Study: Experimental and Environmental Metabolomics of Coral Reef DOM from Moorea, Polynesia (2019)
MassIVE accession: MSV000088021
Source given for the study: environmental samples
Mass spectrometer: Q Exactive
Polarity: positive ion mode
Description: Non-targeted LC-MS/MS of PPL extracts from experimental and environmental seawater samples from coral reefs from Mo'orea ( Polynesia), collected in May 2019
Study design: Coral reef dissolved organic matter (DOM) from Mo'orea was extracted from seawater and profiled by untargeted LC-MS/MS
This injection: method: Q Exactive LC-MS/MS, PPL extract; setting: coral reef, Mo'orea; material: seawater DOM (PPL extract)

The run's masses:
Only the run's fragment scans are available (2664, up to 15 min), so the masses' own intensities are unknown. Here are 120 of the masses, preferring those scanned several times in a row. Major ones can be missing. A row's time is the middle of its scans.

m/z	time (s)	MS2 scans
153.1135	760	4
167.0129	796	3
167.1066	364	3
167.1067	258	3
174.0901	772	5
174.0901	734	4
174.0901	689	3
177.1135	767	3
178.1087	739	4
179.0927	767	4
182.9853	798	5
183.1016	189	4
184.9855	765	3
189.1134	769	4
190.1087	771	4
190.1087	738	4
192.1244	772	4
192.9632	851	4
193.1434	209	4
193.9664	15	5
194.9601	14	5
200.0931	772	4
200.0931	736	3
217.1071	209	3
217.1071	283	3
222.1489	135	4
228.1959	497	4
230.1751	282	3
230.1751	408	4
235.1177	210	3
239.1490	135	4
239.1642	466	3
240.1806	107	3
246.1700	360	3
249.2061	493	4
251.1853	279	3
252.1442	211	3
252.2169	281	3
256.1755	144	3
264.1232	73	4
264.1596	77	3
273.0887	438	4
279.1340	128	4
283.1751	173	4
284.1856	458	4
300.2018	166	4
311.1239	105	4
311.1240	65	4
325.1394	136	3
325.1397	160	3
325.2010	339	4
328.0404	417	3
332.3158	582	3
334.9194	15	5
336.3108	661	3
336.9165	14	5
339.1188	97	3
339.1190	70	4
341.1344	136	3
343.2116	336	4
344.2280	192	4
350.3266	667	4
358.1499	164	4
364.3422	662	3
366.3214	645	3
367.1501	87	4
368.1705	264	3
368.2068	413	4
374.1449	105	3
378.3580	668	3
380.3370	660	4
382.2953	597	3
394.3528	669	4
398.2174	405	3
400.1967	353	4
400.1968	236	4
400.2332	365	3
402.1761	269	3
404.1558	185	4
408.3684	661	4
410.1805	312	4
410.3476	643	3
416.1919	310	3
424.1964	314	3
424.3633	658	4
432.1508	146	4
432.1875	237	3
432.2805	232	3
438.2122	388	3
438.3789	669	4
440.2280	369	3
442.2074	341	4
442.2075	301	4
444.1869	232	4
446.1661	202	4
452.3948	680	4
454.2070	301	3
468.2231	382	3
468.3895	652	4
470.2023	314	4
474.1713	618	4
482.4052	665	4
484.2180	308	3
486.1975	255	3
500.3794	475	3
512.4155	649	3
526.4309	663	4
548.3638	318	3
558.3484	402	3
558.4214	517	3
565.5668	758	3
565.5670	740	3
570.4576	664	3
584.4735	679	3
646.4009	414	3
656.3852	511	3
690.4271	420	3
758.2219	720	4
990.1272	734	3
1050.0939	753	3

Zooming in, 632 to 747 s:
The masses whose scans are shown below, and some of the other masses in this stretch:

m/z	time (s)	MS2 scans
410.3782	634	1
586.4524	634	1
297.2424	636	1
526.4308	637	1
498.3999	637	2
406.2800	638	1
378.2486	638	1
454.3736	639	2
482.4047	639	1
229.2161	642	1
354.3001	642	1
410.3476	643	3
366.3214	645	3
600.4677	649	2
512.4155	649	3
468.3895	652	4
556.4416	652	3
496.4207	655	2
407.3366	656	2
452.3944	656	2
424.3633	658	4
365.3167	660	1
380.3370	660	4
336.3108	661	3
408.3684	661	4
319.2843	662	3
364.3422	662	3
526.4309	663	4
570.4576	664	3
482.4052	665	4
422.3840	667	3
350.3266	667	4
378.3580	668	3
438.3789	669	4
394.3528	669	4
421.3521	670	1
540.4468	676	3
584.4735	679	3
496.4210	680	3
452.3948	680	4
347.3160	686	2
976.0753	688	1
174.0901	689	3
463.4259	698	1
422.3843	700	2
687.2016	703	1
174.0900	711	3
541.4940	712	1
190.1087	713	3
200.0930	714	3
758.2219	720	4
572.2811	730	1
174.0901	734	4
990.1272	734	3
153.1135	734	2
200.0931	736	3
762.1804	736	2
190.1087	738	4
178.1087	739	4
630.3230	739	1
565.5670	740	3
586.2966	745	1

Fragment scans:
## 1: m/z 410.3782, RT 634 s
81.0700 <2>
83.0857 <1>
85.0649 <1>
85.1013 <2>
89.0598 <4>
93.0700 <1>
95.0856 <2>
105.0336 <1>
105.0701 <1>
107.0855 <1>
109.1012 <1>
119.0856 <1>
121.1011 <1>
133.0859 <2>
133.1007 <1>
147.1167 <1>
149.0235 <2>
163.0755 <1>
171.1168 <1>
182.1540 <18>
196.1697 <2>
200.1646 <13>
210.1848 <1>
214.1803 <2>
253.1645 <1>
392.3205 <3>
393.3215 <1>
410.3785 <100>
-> Small ions: 133.0859 C6H13O3+, 95.0856 C7H11+, 89.0598 C4H9O2+, 85.1013 C6H13+, 81.0700 C6H9+. Often a marker: 89.0598 (polyethylene glycol unit); isomers are possible. No formula scored well. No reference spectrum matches.

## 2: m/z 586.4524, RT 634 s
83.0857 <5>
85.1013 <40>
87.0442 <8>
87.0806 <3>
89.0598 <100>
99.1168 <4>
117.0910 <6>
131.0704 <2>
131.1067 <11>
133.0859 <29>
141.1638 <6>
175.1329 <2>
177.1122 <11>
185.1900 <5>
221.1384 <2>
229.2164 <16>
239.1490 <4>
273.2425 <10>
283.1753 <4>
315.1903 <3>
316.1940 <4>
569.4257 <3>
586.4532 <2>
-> Tentatively CCCCCCCCCCCOCCOCCOCCOCCOCCOCCOCCOCCOCCO or a related isomer (C29H60O10, [M+NH4]+). Confidence 0.51.

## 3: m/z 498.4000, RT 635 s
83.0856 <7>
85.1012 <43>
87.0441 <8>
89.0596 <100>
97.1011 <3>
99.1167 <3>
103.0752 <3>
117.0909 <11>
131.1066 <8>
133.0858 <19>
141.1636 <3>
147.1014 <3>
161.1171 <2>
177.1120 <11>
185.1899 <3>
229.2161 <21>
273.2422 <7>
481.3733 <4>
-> Tentatively CCCCCCCCCCCOCCOCCOCCOCCOCCOCCOCCO or a related isomer (C25H52O8, [M+NH4]+). Confidence 0.51. Class: Organooxygen compounds.

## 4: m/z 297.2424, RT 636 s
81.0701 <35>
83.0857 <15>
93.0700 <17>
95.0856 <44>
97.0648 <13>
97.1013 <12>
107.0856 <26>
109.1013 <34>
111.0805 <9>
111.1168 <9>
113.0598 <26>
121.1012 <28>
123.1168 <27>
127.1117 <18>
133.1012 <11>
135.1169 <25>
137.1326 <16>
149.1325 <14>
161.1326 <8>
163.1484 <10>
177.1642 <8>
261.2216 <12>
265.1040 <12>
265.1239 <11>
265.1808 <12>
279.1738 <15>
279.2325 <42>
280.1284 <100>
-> Precursor loses H2O to 279.2325, 2 H2O to 261.2216. Composition C18H33O3+; not identified further. Confidence 1.00.

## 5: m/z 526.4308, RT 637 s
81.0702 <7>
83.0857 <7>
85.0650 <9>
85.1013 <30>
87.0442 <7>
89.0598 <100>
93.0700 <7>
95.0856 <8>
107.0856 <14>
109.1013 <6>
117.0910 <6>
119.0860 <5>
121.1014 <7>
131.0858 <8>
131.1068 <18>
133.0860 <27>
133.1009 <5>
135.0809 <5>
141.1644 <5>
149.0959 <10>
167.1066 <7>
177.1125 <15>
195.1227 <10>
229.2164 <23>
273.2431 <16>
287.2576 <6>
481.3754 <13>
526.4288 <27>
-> Ion C27H60NO8+, likely [M+NH4]+ of C27H56O8; structure open. A better scan would help confirm this. Confidence 0.87.
Chance of each structure for C27H56O8 [M+NH4]+: CCCCCCCCCCOCCOCCOCCOCCOCCOCCOCCOC(C)C, p=0.10; something else, p=0.90

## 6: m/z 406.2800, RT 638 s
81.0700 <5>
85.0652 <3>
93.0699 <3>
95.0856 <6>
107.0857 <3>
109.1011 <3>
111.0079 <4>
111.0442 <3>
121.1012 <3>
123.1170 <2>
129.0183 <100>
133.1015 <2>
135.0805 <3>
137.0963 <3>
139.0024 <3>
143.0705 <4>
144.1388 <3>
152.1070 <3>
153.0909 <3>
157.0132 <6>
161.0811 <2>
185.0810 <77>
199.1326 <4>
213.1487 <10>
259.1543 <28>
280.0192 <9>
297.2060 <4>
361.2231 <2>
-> Tentatively CCCCCCOC(=O)C(O)(CC(=O)OCCCC)CC(=O)OCCCC or a related isomer (C20H36O7, [M+NH4]+). Confidence 0.53.
Chance of each structure for C20H36O7 [M+NH4]+: CCCCCCOC(=O)C(O)(CC(=O)OCCCC)CC(=O)OCCCC, p=0.25; CCCCCCOC(=O)CC(O)(CC(=O)OCCCC)C(=O)OCCCC (in silico), p=0.10; something else, p=0.65

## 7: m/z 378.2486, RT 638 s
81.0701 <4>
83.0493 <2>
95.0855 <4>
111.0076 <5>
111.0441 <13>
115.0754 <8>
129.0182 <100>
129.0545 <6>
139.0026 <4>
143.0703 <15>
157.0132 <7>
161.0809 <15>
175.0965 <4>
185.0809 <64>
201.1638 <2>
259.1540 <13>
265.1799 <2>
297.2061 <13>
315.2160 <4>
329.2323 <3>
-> Tentatively Tributyl citrate, CCCCOC(=O)CC(O)(CC(=O)OCCCC)C(=O)OCCCC (C18H32O7, [M+NH4]+). Confidence 0.60.
Chance of each structure for C18H32O7 [M+NH4]+: Tributyl citrate, CCCCOC(=O)CC(O)(CC(=O)OCCCC)C(=O)OCCCC, p=0.60; tris(2-methylpropyl) 2-hydroxypropane-1,2,3-tricarboxylate, CC(C)COC(=O)CC(O)(CC(=O)OCC(C)C)C(=O)OCC(C)C, p=0.10; CCCCOC(=O)CC(O)(CC(=O)OCC(C)C)C(=O)OCC(C)C, p=0.04; something else, p=0.26

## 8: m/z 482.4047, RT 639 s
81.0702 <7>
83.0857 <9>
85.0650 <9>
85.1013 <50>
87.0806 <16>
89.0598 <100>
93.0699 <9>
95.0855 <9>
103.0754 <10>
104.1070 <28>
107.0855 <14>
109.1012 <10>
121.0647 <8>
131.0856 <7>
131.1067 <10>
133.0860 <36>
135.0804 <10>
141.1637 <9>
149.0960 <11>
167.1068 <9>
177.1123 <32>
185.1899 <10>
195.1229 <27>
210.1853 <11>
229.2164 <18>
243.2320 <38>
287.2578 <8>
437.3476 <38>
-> Precursor loses C2H7N to 437.3476. Best ion formula, uncertain: C25H56NO7+. A better scan would help confirm this. Confidence 0.74.

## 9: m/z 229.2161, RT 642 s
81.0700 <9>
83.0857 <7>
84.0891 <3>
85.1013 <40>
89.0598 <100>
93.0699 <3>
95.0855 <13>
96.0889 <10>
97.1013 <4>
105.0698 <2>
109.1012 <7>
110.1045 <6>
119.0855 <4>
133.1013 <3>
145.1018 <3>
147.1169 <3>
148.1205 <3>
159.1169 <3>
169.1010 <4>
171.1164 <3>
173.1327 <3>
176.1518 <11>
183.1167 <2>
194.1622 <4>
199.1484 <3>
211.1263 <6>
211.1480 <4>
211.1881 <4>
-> Assigned product ions: 95.0855 C7H11+, 85.1013 C6H13+. Ion C14H29O2+, likely [M+H]+ of C14H28O2; structure open. Confidence 0.97.
Chance of each structure for C14H28O2 [M+H]+: Decyl butyrate, CCCCCCCCCCOC(=O)CCC, p=0.09; Decyl isobutyrate, CCCCCCCCCCOC(=O)C(C)C, p=0.07; something else, p=0.84

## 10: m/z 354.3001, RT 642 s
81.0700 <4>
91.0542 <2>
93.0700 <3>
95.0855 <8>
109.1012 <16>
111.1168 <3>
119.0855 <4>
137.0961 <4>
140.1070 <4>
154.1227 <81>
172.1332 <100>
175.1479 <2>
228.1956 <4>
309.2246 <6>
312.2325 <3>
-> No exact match. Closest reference: GABA-C12:0, CCCCCCCCCCCC(=O)NCCCC(=O)O ([M+H]+ 286.2377), shifted by +68.0626 (+C5H8). Likely C21H39NO3, observed as [M+H]+. The link is tentative.

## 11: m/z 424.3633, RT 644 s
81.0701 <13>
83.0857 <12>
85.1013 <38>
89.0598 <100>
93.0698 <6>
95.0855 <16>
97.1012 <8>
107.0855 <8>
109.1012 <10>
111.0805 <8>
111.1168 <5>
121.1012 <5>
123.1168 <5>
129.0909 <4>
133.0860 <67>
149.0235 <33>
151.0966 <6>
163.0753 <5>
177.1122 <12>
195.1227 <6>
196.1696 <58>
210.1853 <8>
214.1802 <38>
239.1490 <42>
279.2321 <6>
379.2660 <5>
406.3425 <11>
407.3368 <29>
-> Composition C22H50NO6+; not identified further. Confidence 1.00.

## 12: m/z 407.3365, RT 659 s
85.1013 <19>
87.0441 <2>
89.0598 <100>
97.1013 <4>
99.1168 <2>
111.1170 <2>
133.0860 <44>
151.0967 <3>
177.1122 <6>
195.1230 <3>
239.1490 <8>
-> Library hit: Laureth-5; C22H46O6; [M+H]+; CCCCCCCCCCCCOCCOCCOCCOCCOCCO. Chain, branch and double-bond positions are not determined.

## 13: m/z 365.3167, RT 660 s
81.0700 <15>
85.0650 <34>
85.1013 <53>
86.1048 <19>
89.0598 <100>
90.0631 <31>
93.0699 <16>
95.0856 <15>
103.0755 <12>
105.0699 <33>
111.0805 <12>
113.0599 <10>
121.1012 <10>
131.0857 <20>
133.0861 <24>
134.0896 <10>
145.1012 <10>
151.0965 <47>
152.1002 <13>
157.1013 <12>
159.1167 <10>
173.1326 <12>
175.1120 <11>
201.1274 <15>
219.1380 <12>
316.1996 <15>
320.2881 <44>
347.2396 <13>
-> Small ions: 151.0965 C6H15O4+, 105.0699 C8H9+, 89.0598 C4H9O2+, 85.1013 C6H13+, 85.0650 C5H9O+. Often a marker: 89.0598 (polyethylene glycol unit); isomers are possible. No formula scored well. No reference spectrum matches.

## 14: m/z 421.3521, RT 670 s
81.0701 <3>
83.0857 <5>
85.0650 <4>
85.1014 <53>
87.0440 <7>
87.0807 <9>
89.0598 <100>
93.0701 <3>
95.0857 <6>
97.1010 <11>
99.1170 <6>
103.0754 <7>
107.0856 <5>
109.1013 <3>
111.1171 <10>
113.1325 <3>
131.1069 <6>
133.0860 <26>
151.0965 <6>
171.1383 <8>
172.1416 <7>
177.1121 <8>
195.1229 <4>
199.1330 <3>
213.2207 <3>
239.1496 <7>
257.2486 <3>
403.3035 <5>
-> Composition C23H49O6+; not identified further. Confidence 0.96. Class: Organooxygen compounds.

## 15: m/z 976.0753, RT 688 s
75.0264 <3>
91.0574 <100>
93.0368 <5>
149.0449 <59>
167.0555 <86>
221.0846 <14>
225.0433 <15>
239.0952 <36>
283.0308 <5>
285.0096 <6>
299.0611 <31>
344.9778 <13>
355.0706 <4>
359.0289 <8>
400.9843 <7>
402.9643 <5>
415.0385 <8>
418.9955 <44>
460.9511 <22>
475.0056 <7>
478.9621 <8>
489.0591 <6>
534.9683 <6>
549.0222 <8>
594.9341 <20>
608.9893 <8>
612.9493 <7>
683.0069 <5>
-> Reads as siloxane background ion. Confidence 0.95.

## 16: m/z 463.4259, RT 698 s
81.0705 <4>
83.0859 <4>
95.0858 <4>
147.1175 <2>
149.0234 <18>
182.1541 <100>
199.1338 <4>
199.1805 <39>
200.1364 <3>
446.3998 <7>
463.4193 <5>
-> Composition C29H55N2O2+; not identified further. Confidence 0.99.

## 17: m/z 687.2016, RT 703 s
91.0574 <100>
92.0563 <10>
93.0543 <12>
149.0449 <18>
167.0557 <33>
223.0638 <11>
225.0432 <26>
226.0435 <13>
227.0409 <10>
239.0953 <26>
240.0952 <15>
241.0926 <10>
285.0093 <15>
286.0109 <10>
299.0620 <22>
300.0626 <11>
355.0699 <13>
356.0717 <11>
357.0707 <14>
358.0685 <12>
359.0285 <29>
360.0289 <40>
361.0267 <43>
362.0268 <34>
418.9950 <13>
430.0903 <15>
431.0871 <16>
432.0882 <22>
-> Small ions: 149.0449 C5H9O5+, 93.0543 C3H9O3+. No formula scored well. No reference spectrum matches.

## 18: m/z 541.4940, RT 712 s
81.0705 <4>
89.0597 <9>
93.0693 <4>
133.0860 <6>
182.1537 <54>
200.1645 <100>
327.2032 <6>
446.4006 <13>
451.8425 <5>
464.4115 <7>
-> Best ion formula, uncertain: C32H65N2O4+. Confidence 0.88.

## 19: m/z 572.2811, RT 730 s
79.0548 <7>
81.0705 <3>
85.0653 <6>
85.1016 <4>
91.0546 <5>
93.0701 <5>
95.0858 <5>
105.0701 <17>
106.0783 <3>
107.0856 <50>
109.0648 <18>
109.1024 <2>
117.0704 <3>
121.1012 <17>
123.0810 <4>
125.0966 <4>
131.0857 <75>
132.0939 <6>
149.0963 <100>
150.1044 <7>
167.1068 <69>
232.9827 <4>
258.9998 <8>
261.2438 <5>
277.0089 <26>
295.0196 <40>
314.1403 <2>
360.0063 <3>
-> Small ions: 167.1068 C10H15O2+, 149.0963 C10H13O+, 131.0857 C10H11+, 109.0648 C7H9O+, 107.0856 C8H11+. No formula scored well. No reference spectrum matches.

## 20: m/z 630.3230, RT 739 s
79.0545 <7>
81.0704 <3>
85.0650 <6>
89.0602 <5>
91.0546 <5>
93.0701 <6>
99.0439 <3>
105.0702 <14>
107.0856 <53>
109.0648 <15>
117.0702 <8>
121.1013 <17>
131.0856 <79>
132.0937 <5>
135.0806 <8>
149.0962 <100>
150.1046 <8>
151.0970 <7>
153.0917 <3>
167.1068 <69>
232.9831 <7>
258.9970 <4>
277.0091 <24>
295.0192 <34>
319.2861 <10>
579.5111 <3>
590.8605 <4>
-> Small ions: 167.1068 C10H15O2+, 149.0962 C10H13O+, 131.0856 C10H11+, 121.1013 C9H13+, 107.0856 C8H11+. No formula scored well. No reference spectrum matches.

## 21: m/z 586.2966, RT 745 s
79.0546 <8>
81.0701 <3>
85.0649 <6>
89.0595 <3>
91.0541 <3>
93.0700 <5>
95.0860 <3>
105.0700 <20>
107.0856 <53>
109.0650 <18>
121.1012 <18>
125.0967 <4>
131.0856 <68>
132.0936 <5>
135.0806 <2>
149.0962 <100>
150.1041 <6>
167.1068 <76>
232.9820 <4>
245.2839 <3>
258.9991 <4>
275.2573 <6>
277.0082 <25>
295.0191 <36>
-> Small ions: 167.1068 C10H15O2+, 149.0962 C10H13O+, 131.0856 C10H11+, 107.0856 C8H11+, 105.0700 C8H9+. Ranked ion formulas (unconfirmed): C27H44N3O11+ 0.32. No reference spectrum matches.

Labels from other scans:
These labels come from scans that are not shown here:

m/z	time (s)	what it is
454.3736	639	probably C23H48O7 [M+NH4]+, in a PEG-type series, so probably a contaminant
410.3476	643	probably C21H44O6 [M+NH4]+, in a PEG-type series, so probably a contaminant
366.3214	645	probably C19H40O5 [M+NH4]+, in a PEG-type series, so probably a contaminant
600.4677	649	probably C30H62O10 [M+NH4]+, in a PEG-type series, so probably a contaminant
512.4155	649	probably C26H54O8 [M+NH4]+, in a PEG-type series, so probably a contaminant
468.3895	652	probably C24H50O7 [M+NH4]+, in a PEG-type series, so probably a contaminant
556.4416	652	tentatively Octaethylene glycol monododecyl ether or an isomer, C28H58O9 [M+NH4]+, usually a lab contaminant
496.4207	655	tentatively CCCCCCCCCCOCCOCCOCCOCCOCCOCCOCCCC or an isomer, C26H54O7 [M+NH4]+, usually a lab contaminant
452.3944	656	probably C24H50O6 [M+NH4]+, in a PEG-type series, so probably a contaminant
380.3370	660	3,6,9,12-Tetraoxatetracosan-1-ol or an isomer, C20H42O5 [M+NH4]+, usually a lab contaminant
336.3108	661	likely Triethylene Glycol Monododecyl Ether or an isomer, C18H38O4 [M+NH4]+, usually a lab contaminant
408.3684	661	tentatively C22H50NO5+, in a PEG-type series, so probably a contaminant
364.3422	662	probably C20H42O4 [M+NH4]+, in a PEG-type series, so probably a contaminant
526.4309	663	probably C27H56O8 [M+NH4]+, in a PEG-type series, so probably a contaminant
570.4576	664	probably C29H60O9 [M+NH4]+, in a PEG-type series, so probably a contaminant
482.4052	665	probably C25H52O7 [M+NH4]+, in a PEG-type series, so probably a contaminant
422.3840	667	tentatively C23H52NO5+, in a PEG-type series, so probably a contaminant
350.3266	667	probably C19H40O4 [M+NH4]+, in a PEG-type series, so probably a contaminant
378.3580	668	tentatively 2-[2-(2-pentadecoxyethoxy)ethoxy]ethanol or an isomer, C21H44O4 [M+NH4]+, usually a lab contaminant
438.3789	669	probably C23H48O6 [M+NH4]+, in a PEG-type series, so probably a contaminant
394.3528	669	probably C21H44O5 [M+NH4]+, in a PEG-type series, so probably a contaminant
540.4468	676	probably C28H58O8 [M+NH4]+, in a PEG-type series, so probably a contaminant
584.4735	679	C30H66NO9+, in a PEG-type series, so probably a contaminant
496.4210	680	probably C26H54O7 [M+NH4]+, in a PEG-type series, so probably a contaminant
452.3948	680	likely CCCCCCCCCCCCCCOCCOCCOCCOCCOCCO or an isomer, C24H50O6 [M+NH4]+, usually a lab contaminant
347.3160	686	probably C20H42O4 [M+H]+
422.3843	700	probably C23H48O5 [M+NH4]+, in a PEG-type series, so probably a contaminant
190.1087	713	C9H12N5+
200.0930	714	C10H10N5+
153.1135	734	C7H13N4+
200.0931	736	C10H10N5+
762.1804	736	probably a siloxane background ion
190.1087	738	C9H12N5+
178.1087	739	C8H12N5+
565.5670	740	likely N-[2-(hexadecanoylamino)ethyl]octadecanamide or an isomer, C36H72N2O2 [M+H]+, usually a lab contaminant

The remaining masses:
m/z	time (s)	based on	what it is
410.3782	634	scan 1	unknown
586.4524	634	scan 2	tentatively CCCCCCCCCCCOCCOCCOCCOCCOCCOCCOCCOCCOCCO or an isomer, C29H60O10 [M+NH4]+, usually a lab contaminant
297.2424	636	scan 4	C18H33O3+
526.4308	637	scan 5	probably C27H56O8 [M+NH4]+, in a PEG-type series, so probably a contaminant
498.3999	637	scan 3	tentatively CCCCCCCCCCCOCCOCCOCCOCCOCCOCCOCCO or an isomer, C25H52O8 [M+NH4]+, usually a lab contaminant
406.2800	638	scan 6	tentatively CCCCCCOC(=O)C(O)(CC(=O)OCCCC)CC(=O)OCCCC or an isomer, C20H36O7 [M+NH4]+, usually a lab contaminant
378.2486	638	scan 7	tentatively Tributyl citrate, C18H32O7 [M+NH4]+, usually a lab contaminant
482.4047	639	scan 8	tentatively C25H56NO7+, in a PEG-type series, so probably a contaminant
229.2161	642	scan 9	probably C14H28O2 [M+H]+
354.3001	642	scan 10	probably C21H39NO3 [M+H]+
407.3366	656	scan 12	putatively Laureth-5 or an isomer, C22H46O6 [M+H]+, usually a lab contaminant
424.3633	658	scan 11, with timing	probably [M+NH4]+ of the molecule that gives 407.3366 (putatively Laureth-5 or an isomer), usually a lab contaminant
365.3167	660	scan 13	unknown
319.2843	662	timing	probably [M+H]+ of the molecule that gives 336.3108 (likely Triethylene Glycol Monododecyl Ether or an isomer), usually a lab contaminant
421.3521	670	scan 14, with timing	probably [M+H]+ of the molecule that gives 438.3789 (C23H48O6), in a PEG-type series, so probably a contaminant
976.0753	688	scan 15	probably a siloxane background ion
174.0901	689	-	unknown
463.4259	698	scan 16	C29H55N2O2+
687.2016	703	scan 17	unknown
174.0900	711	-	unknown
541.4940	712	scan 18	tentatively C32H65N2O4+
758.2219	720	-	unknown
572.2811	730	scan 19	unknown
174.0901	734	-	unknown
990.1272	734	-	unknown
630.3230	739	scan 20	unknown
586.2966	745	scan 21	unknown

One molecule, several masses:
- At 656 s, 2 masses probably come from one molecule, putatively Laureth-5 or an isomer (C22H46O6), usually a lab contaminant: 407.3366 [M+H]+ and 424.3633 [M+NH4]+.
- At 661 s, 2 masses probably come from one molecule, likely Triethylene Glycol Monododecyl Ether or an isomer (C18H38O4), usually a lab contaminant: 336.3108 [M+NH4]+ and 319.2843 [M+H]+.
- At 669 s, 2 masses probably come from one molecule, C23H48O6, in a PEG-type series, so probably a contaminant: 438.3789 [M+NH4]+ and 421.3521 [M+H]+.